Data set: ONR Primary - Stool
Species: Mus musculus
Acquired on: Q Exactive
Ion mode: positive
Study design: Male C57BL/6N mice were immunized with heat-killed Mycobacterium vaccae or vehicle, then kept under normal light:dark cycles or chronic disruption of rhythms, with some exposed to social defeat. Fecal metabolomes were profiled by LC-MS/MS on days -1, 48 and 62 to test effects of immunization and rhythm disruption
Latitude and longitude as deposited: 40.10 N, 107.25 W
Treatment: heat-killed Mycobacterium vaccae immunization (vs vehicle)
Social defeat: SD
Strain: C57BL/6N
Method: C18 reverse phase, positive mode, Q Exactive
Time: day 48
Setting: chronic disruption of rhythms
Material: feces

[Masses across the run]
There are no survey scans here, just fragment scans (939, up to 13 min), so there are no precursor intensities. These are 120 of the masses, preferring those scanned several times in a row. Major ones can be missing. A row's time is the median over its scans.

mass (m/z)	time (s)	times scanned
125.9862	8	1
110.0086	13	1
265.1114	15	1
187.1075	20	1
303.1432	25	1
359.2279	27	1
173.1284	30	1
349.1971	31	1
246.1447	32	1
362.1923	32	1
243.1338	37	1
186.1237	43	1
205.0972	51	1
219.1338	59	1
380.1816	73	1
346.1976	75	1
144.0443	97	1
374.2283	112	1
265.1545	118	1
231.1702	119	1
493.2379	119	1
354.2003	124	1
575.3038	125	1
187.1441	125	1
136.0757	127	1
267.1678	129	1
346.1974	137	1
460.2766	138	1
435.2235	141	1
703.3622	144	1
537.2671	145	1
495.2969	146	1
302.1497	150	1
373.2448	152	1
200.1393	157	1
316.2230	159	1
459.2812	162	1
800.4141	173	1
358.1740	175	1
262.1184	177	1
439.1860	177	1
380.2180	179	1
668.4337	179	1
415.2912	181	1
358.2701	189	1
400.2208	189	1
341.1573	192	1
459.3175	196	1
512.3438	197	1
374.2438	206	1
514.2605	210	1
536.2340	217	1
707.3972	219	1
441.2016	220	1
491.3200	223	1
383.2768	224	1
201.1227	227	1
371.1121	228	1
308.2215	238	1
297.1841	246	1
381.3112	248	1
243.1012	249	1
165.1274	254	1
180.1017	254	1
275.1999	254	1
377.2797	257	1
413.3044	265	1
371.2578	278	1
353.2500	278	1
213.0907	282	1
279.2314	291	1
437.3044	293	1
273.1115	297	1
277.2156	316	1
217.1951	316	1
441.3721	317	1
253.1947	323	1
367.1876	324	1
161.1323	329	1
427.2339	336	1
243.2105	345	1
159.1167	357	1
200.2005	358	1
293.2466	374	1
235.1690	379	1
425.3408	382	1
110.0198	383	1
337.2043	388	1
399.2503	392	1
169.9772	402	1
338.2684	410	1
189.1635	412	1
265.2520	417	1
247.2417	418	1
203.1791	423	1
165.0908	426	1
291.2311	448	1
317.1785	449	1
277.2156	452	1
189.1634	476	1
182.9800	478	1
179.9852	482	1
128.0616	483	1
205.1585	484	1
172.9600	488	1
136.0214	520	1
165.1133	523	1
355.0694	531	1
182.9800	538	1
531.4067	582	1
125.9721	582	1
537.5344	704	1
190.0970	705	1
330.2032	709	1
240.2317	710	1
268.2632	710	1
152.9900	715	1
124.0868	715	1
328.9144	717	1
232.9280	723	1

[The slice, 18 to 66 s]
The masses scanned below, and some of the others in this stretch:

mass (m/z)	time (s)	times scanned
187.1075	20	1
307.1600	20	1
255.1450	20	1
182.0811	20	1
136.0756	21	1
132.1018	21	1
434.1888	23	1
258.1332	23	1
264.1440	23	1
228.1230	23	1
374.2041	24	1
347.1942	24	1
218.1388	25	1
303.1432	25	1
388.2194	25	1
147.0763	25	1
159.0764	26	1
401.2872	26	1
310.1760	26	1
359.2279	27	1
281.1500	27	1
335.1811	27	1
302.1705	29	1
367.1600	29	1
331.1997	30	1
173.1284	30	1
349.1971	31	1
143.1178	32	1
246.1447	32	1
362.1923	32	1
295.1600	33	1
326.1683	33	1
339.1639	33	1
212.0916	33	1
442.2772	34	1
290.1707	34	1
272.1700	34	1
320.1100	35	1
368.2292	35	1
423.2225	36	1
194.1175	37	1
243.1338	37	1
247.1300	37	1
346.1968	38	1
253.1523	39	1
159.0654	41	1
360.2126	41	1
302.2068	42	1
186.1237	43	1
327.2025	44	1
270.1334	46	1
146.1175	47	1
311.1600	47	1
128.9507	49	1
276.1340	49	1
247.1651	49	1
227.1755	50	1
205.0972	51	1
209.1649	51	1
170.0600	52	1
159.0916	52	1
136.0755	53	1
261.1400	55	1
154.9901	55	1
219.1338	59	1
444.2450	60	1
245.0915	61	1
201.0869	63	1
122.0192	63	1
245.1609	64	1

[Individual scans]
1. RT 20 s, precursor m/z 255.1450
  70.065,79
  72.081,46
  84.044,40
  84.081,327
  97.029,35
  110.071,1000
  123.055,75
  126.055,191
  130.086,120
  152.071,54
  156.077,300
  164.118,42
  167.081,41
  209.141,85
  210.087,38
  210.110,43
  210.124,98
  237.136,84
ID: Ion formula probably C11H19N4O3+. This spectrum alone may not be enough to confirm it.
Assigned peaks:
m/z 70.065 C4H8N+
m/z 72.081 C4H10N+
m/z 84.081 C5H10N+
m/z 110.071 C5H8N3+
m/z 123.055 C6H7N2O+
m/z 126.055 C6H8NO2+
m/z 130.086 C6H12NO2+
m/z 152.071 C8H10NO2+
m/z 156.077 C6H10N3O2+ loss of C5H9NO
m/z 164.118 C9H14N3+ loss of C2H5NO3
m/z 167.081 C8H11N2O2+ loss of C3H8N2O
m/z 210.124 C10H16N3O2+ loss of CH3NO

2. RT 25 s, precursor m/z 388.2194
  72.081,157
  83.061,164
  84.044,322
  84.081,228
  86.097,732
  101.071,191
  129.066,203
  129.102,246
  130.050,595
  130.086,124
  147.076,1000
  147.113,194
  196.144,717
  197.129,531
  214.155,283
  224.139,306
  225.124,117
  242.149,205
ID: Tentatively Gln-Leu-Gln, CC(C)CC(NC(=O)C(N)CCC(N)=O)C(=O)NC(CCC(N)=O)C(=O)O or a related isomer (C16H29N5O6, [M+H]+). Likely class: Polypeptides.
Structure candidates for C16H29N5O6 [M+H]+, most likely first:
Gln-Leu-Gln, CC(C)CC(NC(=O)C(N)CCC(N)=O)C(=O)NC(CCC(N)=O)C(=O)O: 0.15
other: 0.85
Assigned peaks:
m/z 72.081 C4H10N+
m/z 83.061 C4H7N2+
m/z 84.044 C4H6NO+
m/z 84.081 C5H10N+
m/z 86.097 C5H12N+
m/z 101.071 C4H9N2O+
m/z 129.066 C5H9N2O2+
m/z 129.102 C6H13N2O+
m/z 130.050 C5H8NO3+
m/z 130.086 C6H12NO2+
m/z 147.076 C5H11N2O3+
m/z 147.113 C6H15N2O2+
m/z 196.144 C10H18N3O+
m/z 197.129 C10H17N2O2+
m/z 214.155 C10H20N3O2+
m/z 224.139 C11H18N3O2+
m/z 225.124 C11H17N2O3+
m/z 242.149 C11H20N3O3+

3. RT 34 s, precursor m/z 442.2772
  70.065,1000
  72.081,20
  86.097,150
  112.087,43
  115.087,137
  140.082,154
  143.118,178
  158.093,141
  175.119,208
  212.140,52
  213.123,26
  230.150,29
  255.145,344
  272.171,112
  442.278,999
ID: Ion C19H36N7O5+, likely [M+H]+ of C19H35N7O5; structure open. Likely class: Polypeptides.
Assigned peaks:
m/z 70.065 C4H8N+
m/z 86.097 C5H12N+
m/z 112.087 C5H10N3+
m/z 115.087 C5H11N2O+
m/z 140.082 C6H10N3O+
m/z 143.118 C7H15N2O+
m/z 158.093 C6H12N3O2+
m/z 175.119 C6H15N4O2+
m/z 212.140 C10H18N3O2+
m/z 255.145 C11H19N4O3+
m/z 272.171 C11H22N5O3+
m/z 442.278 precursor

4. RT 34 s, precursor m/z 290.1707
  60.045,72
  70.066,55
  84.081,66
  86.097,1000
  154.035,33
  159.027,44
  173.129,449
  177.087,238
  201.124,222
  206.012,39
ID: Ion C12H24N3O5+, likely [M+H]+ of C12H23N3O5; structure open. Likely class: Polypeptides.
Structure candidates for C12H23N3O5 [M+H]+, most likely first:
Ile-Ser-Ala, CCC(C)C(N)C(=O)NC(CO)C(=O)NC(C)C(=O)O: 0.46
Leu-Ser-Ala, CC(C)CC(N)C(=O)NC(CO)C(=O)NC(C)C(=O)O: 0.09
other: 0.45
Assigned peaks:
m/z 60.045 C2H6NO+
m/z 70.066 C4H8N+
m/z 84.081 C5H10N+
m/z 86.097 C5H12N+
m/z 173.129 C8H17N2O2+
m/z 177.087 C6H13N2O4+
m/z 201.124 C9H17N2O3+ loss of C3H7NO2

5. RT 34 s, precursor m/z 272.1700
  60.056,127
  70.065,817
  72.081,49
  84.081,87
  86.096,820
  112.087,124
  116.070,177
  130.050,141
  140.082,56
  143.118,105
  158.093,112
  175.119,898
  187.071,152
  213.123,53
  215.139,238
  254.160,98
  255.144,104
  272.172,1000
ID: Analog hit: isoleucylarginine | CCC(C)C(N)C(=O)NC(CCCN=C(N)N)C(=O)O | [M+H]+ | delta -16.0313 | -CH4. So [M+H]+ of C11H21N5O3. The formula is firmer than the structure.
Assigned peaks:
m/z 70.065 C4H8N+
m/z 72.081 C4H10N+
m/z 84.081 C5H10N+
m/z 86.096 C5H12N+
m/z 112.087 C5H10N3+
m/z 116.070 C5H10NO2+
m/z 140.082 C6H10N3O+
m/z 143.118 C7H15N2O+
m/z 158.093 C6H12N3O2+
m/z 175.119 C6H15N4O2+ loss of C5H7NO
m/z 213.123 C10H17N2O3+ loss of CH5N3
m/z 255.144 C11H19N4O3+ loss of NH3
m/z 272.172 precursor

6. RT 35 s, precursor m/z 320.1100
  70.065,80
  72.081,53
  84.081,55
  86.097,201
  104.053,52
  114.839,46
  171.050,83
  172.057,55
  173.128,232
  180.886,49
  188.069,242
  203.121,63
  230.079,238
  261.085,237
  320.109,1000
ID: Ion formula probably C14H19NNaO6+.
Assigned peaks:
m/z 70.065 C4H8N+
m/z 72.081 C4H10N+
m/z 84.081 C5H10N+
m/z 86.097 C5H12N+
m/z 172.057 C5H11NNaO4+
m/z 188.069 C9H11NNaO2+
m/z 230.079 C11H13NNaO3+ loss of C3H6O3
m/z 320.109 precursor

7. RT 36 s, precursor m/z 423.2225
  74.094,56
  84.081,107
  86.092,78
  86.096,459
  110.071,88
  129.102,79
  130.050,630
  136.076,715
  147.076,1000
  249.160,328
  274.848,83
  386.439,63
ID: Tentatively Tyr-Leu-Gln, CC(C)CC(NC(=O)C(N)Cc1ccc(O)cc1)C(=O)NC(CCC(N)=O)C(=O)O or a related isomer (C20H30N4O6, [M+H]+). Likely class: Polypeptides.
Structure candidates for C20H30N4O6 [M+H]+, most likely first:
Tyr-Leu-Gln, CC(C)CC(NC(=O)C(N)Cc1ccc(O)cc1)C(=O)NC(CCC(N)=O)C(=O)O: 0.17
other: 0.83
Assigned peaks:
m/z 84.081 C5H10N+
m/z 86.096 C5H12N+
m/z 110.071 C5H8N3+
m/z 129.102 C6H13N2O+
m/z 130.050 C5H8NO3+
m/z 136.076 C8H10NO+
m/z 147.076 C5H11N2O3+
m/z 249.160 C14H21N2O2+

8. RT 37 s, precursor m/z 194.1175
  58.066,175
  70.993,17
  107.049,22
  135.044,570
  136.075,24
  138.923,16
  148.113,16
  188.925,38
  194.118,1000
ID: Tentatively (4-carboxyphenyl)methyl-trimethylazanium, C[N+](C)(C)Cc1ccc(C(=O)O)cc1 (C11H16NO2, [M]+).
Structure candidates for C11H16NO2 [M]+, most likely first:
(4-carboxyphenyl)methyl-trimethylazanium, C[N+](C)(C)Cc1ccc(C(=O)O)cc1: 0.57
(3-carboxyphenyl)methyl-trimethylazanium, C[N+](C)(C)Cc1cccc(C(=O)O)c1: 0.06
other: 0.37
Assigned peaks:
m/z 58.066 C3H8N+
m/z 135.044 C8H7O2+ loss of C3H9N
m/z 136.075 C8H10NO+ loss of C3H6O
m/z 194.118 precursor

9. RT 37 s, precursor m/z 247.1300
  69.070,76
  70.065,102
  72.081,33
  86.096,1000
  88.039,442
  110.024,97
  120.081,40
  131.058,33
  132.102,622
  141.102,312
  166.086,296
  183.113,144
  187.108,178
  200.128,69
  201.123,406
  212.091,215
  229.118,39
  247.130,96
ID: Tentatively aspartylleucine, CC(C)CC(NC(=O)C(N)CC(=O)O)C(=O)O or a related isomer (C10H18N2O5, [M+H]+). Likely class: Carboxylic acids and derivatives.
Assigned peaks:
m/z 69.070 C5H9+
m/z 70.065 C4H8N+
m/z 86.096 C5H12N+
m/z 88.039 C3H6NO2+
m/z 110.024 C5H4NO2+
m/z 132.102 C6H14NO2+
m/z 141.102 C7H13N2O+
m/z 166.086 C9H12NO2+
m/z 183.113 C9H15N2O2+ loss of CH2O2 + H2O
m/z 187.108 C8H15N2O3+ loss of C2H4O2
m/z 201.123 C9H17N2O3+ loss of CH2O2
m/z 212.091 C10H14NO4+ loss of H2O + NH3
m/z 247.130 precursor

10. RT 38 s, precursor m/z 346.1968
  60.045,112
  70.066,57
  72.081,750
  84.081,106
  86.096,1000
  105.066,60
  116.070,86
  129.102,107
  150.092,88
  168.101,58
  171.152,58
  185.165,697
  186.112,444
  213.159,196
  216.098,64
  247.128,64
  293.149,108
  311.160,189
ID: Ion C15H28N3O6+, likely [M+H]+ of C15H27N3O6; structure open.
Structure candidates for C15H27N3O6 [M+H]+, most likely first:
Val-Leu-Asp, CC(C)CC(NC(=O)C(N)C(C)C)C(=O)NC(CC(=O)O)C(=O)O: 0.07
Val-Ile-Asp, CCC(C)C(NC(=O)C(N)C(C)C)C(=O)NC(CC(=O)O)C(=O)O: 0.04
other: 0.89
Assigned peaks:
m/z 60.045 C2H6NO+
m/z 70.066 C4H8N+
m/z 72.081 C4H10N+
m/z 84.081 C5H10N+
m/z 86.096 C5H12N+
m/z 105.066 C3H9N2O2+
m/z 116.070 C5H10NO2+
m/z 129.102 C6H13N2O+
m/z 150.092 C9H12NO+
m/z 168.101 C9H14NO2+
m/z 185.165 C10H21N2O+
m/z 186.112 C9H16NO3+
m/z 213.159 C11H21N2O2+
m/z 216.098 C8H14N3O4+
m/z 293.149 C15H21N2O4+ loss of 2 H2O + NH3
m/z 311.160 C15H23N2O5+ loss of H2O + NH3

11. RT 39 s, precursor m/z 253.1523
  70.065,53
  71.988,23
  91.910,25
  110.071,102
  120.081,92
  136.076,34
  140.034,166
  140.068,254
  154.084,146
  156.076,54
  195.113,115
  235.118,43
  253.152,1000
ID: Ion C11H22N2NaO3+, likely [M+Na]+ of C11H22N2O3; structure open. Likely class: Carboxylic acids and derivatives. This scan alone may not settle the call.
Assigned peaks:
m/z 70.065 C4H8N+
m/z 120.081 C8H10N+
m/z 136.076 C8H10NO+
m/z 140.068 C5H11NNaO2+
m/z 154.084 C6H13NNaO2+ loss of C5H9NO
m/z 253.152 precursor

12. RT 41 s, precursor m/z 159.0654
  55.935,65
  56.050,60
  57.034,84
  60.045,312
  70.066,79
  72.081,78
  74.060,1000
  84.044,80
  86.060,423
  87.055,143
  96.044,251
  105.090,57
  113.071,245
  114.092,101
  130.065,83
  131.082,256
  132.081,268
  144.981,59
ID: Small ions: 113.071 C5H9N2O+, 96.044 C5H6NO+, 87.055 C3H7N2O+, 86.060 C4H8NO+, 84.044 C4H6NO+, 57.034 C3H5O+, 56.050 C3H6N+.

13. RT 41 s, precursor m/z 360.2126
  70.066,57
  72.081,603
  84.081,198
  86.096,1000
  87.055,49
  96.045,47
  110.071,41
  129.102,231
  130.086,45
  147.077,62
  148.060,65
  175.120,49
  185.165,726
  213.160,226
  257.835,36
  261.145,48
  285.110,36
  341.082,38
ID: Ion C16H30N3O6+, likely [M+H]+ of C16H29N3O6; structure open. Likely class: Polypeptides.
Structure candidates for C16H29N3O6 [M+H]+, most likely first:
Val-Ile-Glu, CCC(C)C(NC(=O)C(N)C(C)C)C(=O)NC(CCC(=O)O)C(=O)O: 0.06
Leu-Val-Glu, CC(C)CC(N)C(=O)NC(C(=O)NC(CCC(=O)O)C(=O)O)C(C)C: 0.04
Ile-Val-Glu, CCC(C)C(N)C(=O)NC(C(=O)NC(CCC(=O)O)C(=O)O)C(C)C: 0.04
other: 0.86
Assigned peaks:
m/z 70.066 C4H8N+
m/z 72.081 C4H10N+
m/z 84.081 C5H10N+
m/z 86.096 C5H12N+
m/z 87.055 C3H7N2O+
m/z 96.045 C5H6NO+
m/z 110.071 C5H8N3+
m/z 129.102 C6H13N2O+
m/z 130.086 C6H12NO2+
m/z 147.077 C5H11N2O3+
m/z 148.060 C5H10NO4+
m/z 185.165 C10H21N2O+
m/z 213.160 C11H21N2O2+
m/z 261.145 C11H21N2O5+ loss of C5H9NO

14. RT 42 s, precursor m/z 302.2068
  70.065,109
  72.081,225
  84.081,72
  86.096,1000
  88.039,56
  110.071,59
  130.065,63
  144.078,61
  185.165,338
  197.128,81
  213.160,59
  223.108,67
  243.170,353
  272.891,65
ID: Tentatively Ile-Val-Ala, CCC(C)C(N)C(=O)NC(C(=O)NC(C)C(=O)O)C(C)C or a related isomer (C14H27N3O4, [M+H]+).
Structure candidates for C14H27N3O4 [M+H]+, most likely first:
Ile-Val-Ala, CCC(C)C(N)C(=O)NC(C(=O)NC(C)C(=O)O)C(C)C: 0.23
Val-Ile-Ala, CCC(C)C(NC(=O)C(N)C(C)C)C(=O)NC(C)C(=O)O: 0.04
Leu-Val-Ala, CC(C)CC(N)C(=O)NC(C(=O)NC(C)C(=O)O)C(C)C: 0.03
other: 0.70
Assigned peaks:
m/z 70.065 C4H8N+
m/z 72.081 C4H10N+
m/z 84.081 C5H10N+
m/z 86.096 C5H12N+
m/z 88.039 C3H6NO2+
m/z 110.071 C5H8N3+
m/z 130.065 C9H8N+
m/z 144.078 C5H10N3O2+
m/z 185.165 C10H21N2O+
m/z 197.128 C10H17N2O2+
m/z 213.160 C11H21N2O2+ loss of C3H7NO2
m/z 243.170 C12H23N2O3+ loss of C2H5NO

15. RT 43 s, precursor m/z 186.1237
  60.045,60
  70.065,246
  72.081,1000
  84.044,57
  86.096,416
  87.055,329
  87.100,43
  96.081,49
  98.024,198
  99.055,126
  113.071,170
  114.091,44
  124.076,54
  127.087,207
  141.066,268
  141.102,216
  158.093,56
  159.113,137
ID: The ion is C8H16N3O2+.
Assigned peaks:
m/z 60.045 C2H6NO+
m/z 70.065 C4H8N+
m/z 72.081 C4H10N+
m/z 84.044 C4H6NO+
m/z 86.096 C5H12N+
m/z 87.055 C3H7N2O+ loss of C5H9NO
m/z 96.081 C6H10N+ loss of C2H6N2O2
m/z 98.024 C4H4NO2+ loss of C4H12N2
m/z 99.055 C4H7N2O+ loss of C4H9NO
m/z 113.071 C5H9N2O+ loss of C3H7NO
m/z 114.091 C6H12NO+ loss of C2H4N2O
m/z 124.076 C7H10NO+ loss of CH6N2O
m/z 127.087 C6H11N2O+ loss of C2H5NO
m/z 141.066 C6H9N2O2+ loss of C2H7N
m/z 141.102 C7H13N2O+ loss of CH3NO
m/z 158.093 C6H12N3O2+ loss of C2H4
m/z 159.113 C7H15N2O2+ loss of HCN

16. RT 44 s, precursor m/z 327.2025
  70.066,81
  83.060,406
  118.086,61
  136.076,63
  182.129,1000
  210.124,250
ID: Ion formula probably C15H27N4O4+. This ion alone may not settle the call.
Assigned peaks:
m/z 70.066 C4H8N+
m/z 83.060 C4H7N2+
m/z 118.086 C5H12NO2+
m/z 136.076 C8H10NO+
m/z 182.129 C9H16N3O+
m/z 210.124 C10H16N3O2+

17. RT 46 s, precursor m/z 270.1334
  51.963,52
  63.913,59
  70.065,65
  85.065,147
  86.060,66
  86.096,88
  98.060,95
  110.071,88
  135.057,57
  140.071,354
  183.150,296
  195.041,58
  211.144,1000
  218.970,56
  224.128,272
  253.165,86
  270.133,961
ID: Ion formula probably C13H20NO5+. This scan alone may not settle the call.

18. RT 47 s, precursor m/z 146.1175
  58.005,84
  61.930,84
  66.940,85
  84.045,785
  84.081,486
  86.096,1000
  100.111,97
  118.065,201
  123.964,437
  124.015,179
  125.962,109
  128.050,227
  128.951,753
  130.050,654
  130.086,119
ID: The ion is C7H16NO2+.

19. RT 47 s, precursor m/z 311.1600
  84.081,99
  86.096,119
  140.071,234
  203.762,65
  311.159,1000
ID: Ion C15H23N2O5+, likely [M+H]+ of C15H22N2O5; structure open. Likely class: Carboxylic acids and derivatives. This scan alone may not settle the call.
Assigned peaks:
m/z 84.081 C5H10N+
m/z 86.096 C5H12N+
m/z 140.071 C7H10NO2+
m/z 311.159 precursor

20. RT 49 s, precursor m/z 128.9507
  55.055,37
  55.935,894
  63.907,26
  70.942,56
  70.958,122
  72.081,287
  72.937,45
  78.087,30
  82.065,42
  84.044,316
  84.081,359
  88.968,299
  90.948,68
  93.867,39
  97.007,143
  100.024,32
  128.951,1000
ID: Likely inorganic or metal-containing ion.

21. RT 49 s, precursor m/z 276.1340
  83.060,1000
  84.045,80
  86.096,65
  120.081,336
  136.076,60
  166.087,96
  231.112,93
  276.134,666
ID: Tentatively Gln-Phe, NC(=O)CCC(N)C(=O)NC(Cc1ccccc1)C(=O)O or a related isomer (C14H19N3O4, [M+H-H2O]+). Likely class: Carboxylic acids and derivatives.
Assigned peaks:
m/z 83.060 C4H7N2+
m/z 84.045 C4H6NO+
m/z 86.096 C5H12N+
m/z 120.081 C8H10N+
m/z 136.076 C8H10NO+
m/z 166.087 C9H12NO2+
m/z 231.112 C13H15N2O2+ loss of CH3NO
m/z 276.134 precursor

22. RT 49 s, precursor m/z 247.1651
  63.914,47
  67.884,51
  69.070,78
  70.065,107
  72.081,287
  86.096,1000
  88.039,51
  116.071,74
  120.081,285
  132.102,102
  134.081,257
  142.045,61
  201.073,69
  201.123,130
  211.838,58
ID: Ion C11H23N2O4+, likely [M+H]+ of C11H22N2O4; structure open. Likely class: Carboxylic acids and derivatives.
Structure candidates for C11H22N2O4 [M+H]+, most likely first:
CC(C)CC(N)C(=O)NC(C(=O)O)C(C)CO (in silico): 0.08
CCC(C)C(N)C(=O)NC(C(=O)O)C(C)CO (in silico): 0.05
other: 0.87
Assigned peaks:
m/z 69.070 C5H9+
m/z 70.065 C4H8N+
m/z 72.081 C4H10N+
m/z 86.096 C5H12N+
m/z 88.039 C3H6NO2+
m/z 116.071 C5H10NO2+
m/z 120.081 C8H10N+
m/z 132.102 C6H14NO2+
m/z 134.081 C5H12NO3+
m/z 201.123 C9H17N2O3+ loss of C2H6O

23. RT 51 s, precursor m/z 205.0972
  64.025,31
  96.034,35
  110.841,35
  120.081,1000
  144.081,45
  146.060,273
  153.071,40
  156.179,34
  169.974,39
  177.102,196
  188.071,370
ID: The ion is C11H13N2O2+.
Structure candidates for C11H12N2O2 [M+H]+, most likely first:
O=C1CNC(=O)C(Cc2ccccc2)N1: 0.25
other: 0.75
Assigned peaks:
m/z 120.081 C8H10N+ loss of C3H3NO2
m/z 144.081 C10H10N+ loss of CH3NO2
m/z 146.060 C9H8NO+ loss of C2H5NO
m/z 177.102 C10H13N2O+ loss of CO
m/z 188.071 C11H10NO2+ loss of NH3

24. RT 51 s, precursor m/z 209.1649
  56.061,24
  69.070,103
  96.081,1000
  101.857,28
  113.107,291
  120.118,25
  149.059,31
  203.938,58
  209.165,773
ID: The ion is C12H21N2O+.
Structure candidates for C12H20N2O [M+H]+, most likely first:
1-(3,4,5,6-tetrahydro-2H-azepin-7-yl)azepan-2-one, O=C1CCCCCN1C1=NCCCCC1: 0.12
other: 0.88
Assigned peaks:
m/z 69.070 C5H9+
m/z 96.081 C6H10N+
m/z 113.107 C6H13N2+ loss of C6H8O
m/z 209.165 precursor

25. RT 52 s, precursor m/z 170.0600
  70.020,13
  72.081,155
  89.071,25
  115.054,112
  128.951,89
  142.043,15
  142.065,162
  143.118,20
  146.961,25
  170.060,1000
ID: The ion is C11H8NO+.

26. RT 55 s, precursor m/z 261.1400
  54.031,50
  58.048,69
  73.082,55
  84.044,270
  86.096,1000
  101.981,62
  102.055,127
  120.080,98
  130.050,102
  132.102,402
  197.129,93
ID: Small ions: 120.080 C8H10N+, 86.096 C5H12N+. Commonly read as 86.096 (leucine or isoleucine immonium), though other structures fit.

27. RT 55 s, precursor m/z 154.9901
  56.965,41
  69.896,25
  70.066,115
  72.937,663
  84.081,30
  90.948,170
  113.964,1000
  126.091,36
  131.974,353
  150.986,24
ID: Likely inorganic or metal-containing ion.

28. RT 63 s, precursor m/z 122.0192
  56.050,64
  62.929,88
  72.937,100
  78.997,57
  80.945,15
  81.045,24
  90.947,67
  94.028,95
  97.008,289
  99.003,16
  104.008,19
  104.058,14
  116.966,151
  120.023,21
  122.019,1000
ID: Unknown.

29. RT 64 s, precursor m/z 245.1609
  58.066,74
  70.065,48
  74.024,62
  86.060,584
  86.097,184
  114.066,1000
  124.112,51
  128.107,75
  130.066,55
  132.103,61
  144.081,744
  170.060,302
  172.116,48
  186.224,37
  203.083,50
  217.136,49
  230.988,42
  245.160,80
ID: Ion C10H21N4O3+, likely [M+H]+ of C10H20N4O3; structure open. Likely class: Carboxylic acids and derivatives. This scan alone may not settle the call.
Structure candidates for C10H20N4O3 [M+H]+, most likely first:
CCC(C)C(NC(=O)CN(C)C(=N)N)C(=O)O: 0.09
CC(C)CC(NC(=O)CN(C)C(=N)N)C(=O)O: 0.08
other: 0.83
Assigned peaks:
m/z 58.066 C3H8N+
m/z 70.065 C4H8N+
m/z 74.024 C2H4NO2+
m/z 86.060 C4H8NO+
m/z 86.097 C5H12N+
m/z 114.066 C4H8N3O+
m/z 124.112 C8H14N+
m/z 128.107 C7H14NO+
m/z 130.066 C9H8N+
m/z 132.103 C6H14NO2+
m/z 245.160 precursor

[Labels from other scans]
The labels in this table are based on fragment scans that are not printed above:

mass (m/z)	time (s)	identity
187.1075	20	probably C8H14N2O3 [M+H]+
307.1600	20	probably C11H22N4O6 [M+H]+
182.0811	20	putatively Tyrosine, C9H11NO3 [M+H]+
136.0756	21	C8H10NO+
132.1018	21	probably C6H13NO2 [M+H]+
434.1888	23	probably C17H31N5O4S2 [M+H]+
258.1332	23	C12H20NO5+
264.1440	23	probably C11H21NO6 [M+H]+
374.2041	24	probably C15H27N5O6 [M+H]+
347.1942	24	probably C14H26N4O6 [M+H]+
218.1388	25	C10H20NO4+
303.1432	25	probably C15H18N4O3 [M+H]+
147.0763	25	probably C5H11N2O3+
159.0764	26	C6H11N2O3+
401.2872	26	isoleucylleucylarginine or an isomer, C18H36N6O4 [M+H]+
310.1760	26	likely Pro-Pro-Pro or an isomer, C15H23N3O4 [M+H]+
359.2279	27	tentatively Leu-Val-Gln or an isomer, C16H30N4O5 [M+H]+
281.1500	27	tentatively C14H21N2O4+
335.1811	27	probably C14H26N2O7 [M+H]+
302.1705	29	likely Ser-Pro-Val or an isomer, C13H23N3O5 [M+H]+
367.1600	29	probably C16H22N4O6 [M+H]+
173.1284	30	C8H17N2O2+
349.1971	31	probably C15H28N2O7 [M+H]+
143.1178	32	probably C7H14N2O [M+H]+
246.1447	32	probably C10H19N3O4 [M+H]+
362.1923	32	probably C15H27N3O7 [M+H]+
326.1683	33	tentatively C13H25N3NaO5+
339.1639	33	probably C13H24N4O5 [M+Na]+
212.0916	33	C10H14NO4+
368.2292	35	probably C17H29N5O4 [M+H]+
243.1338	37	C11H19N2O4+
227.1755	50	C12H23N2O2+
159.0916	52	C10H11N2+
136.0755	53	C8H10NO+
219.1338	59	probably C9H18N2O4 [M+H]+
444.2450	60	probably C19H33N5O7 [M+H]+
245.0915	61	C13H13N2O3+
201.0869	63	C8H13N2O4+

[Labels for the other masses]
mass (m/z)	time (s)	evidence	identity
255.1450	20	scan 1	tentatively C11H19N4O3+
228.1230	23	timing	probably [M+H-2H2O]+ of the molecule that gives 264.1440 (C11H21NO6)
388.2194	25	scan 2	tentatively Gln-Leu-Gln or an isomer, C16H29N5O6 [M+H]+
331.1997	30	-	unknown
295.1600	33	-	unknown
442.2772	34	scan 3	probably C19H35N7O5 [M+H]+
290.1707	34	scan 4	probably C12H23N3O5 [M+H]+
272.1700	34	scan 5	probably C11H21N5O3 [M+H]+
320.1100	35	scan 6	tentatively C14H19NNaO6+
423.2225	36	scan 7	tentatively Tyr-Leu-Gln or an isomer, C20H30N4O6 [M+H]+
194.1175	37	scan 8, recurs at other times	tentatively (4-carboxyphenyl)methyl-trimethylazanium, C11H16NO2 [M]+, usually a lab contaminant (perhaps background, or a peak's tail)
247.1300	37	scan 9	tentatively aspartylleucine or an isomer, C10H18N2O5 [M+H]+
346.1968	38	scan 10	probably C15H27N3O6 [M+H]+
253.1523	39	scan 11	probably C11H22N2O3 [M+Na]+
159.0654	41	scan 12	unknown
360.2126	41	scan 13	probably C16H29N3O6 [M+H]+
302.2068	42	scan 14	tentatively Ile-Val-Ala or an isomer, C14H27N3O4 [M+H]+
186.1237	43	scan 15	C8H16N3O2+
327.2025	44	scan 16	tentatively C15H27N4O4+
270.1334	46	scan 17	tentatively C13H20NO5+
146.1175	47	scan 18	probably C7H16NO2+
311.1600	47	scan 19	probably C15H22N2O5 [M+H]+
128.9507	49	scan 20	probably an inorganic or metal-containing ion
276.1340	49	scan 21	tentatively Gln-Phe or an isomer, C14H19N3O4 [M+H-H2O]+
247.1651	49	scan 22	probably C11H22N2O4 [M+H]+
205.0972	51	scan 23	C11H13N2O2+
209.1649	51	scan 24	C12H21N2O+
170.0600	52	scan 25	probably C11H8NO+
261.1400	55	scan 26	unknown
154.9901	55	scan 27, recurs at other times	probably an inorganic or metal-containing ion (perhaps background, or a peak's tail)
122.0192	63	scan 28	unknown
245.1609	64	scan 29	probably C10H20N4O3 [M+H]+

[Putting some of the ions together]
- At 23 s, 2 masses probably come from one molecule, C11H21NO6: 264.1440 [M+H]+ and 228.1230 [M+H-2H2O]+.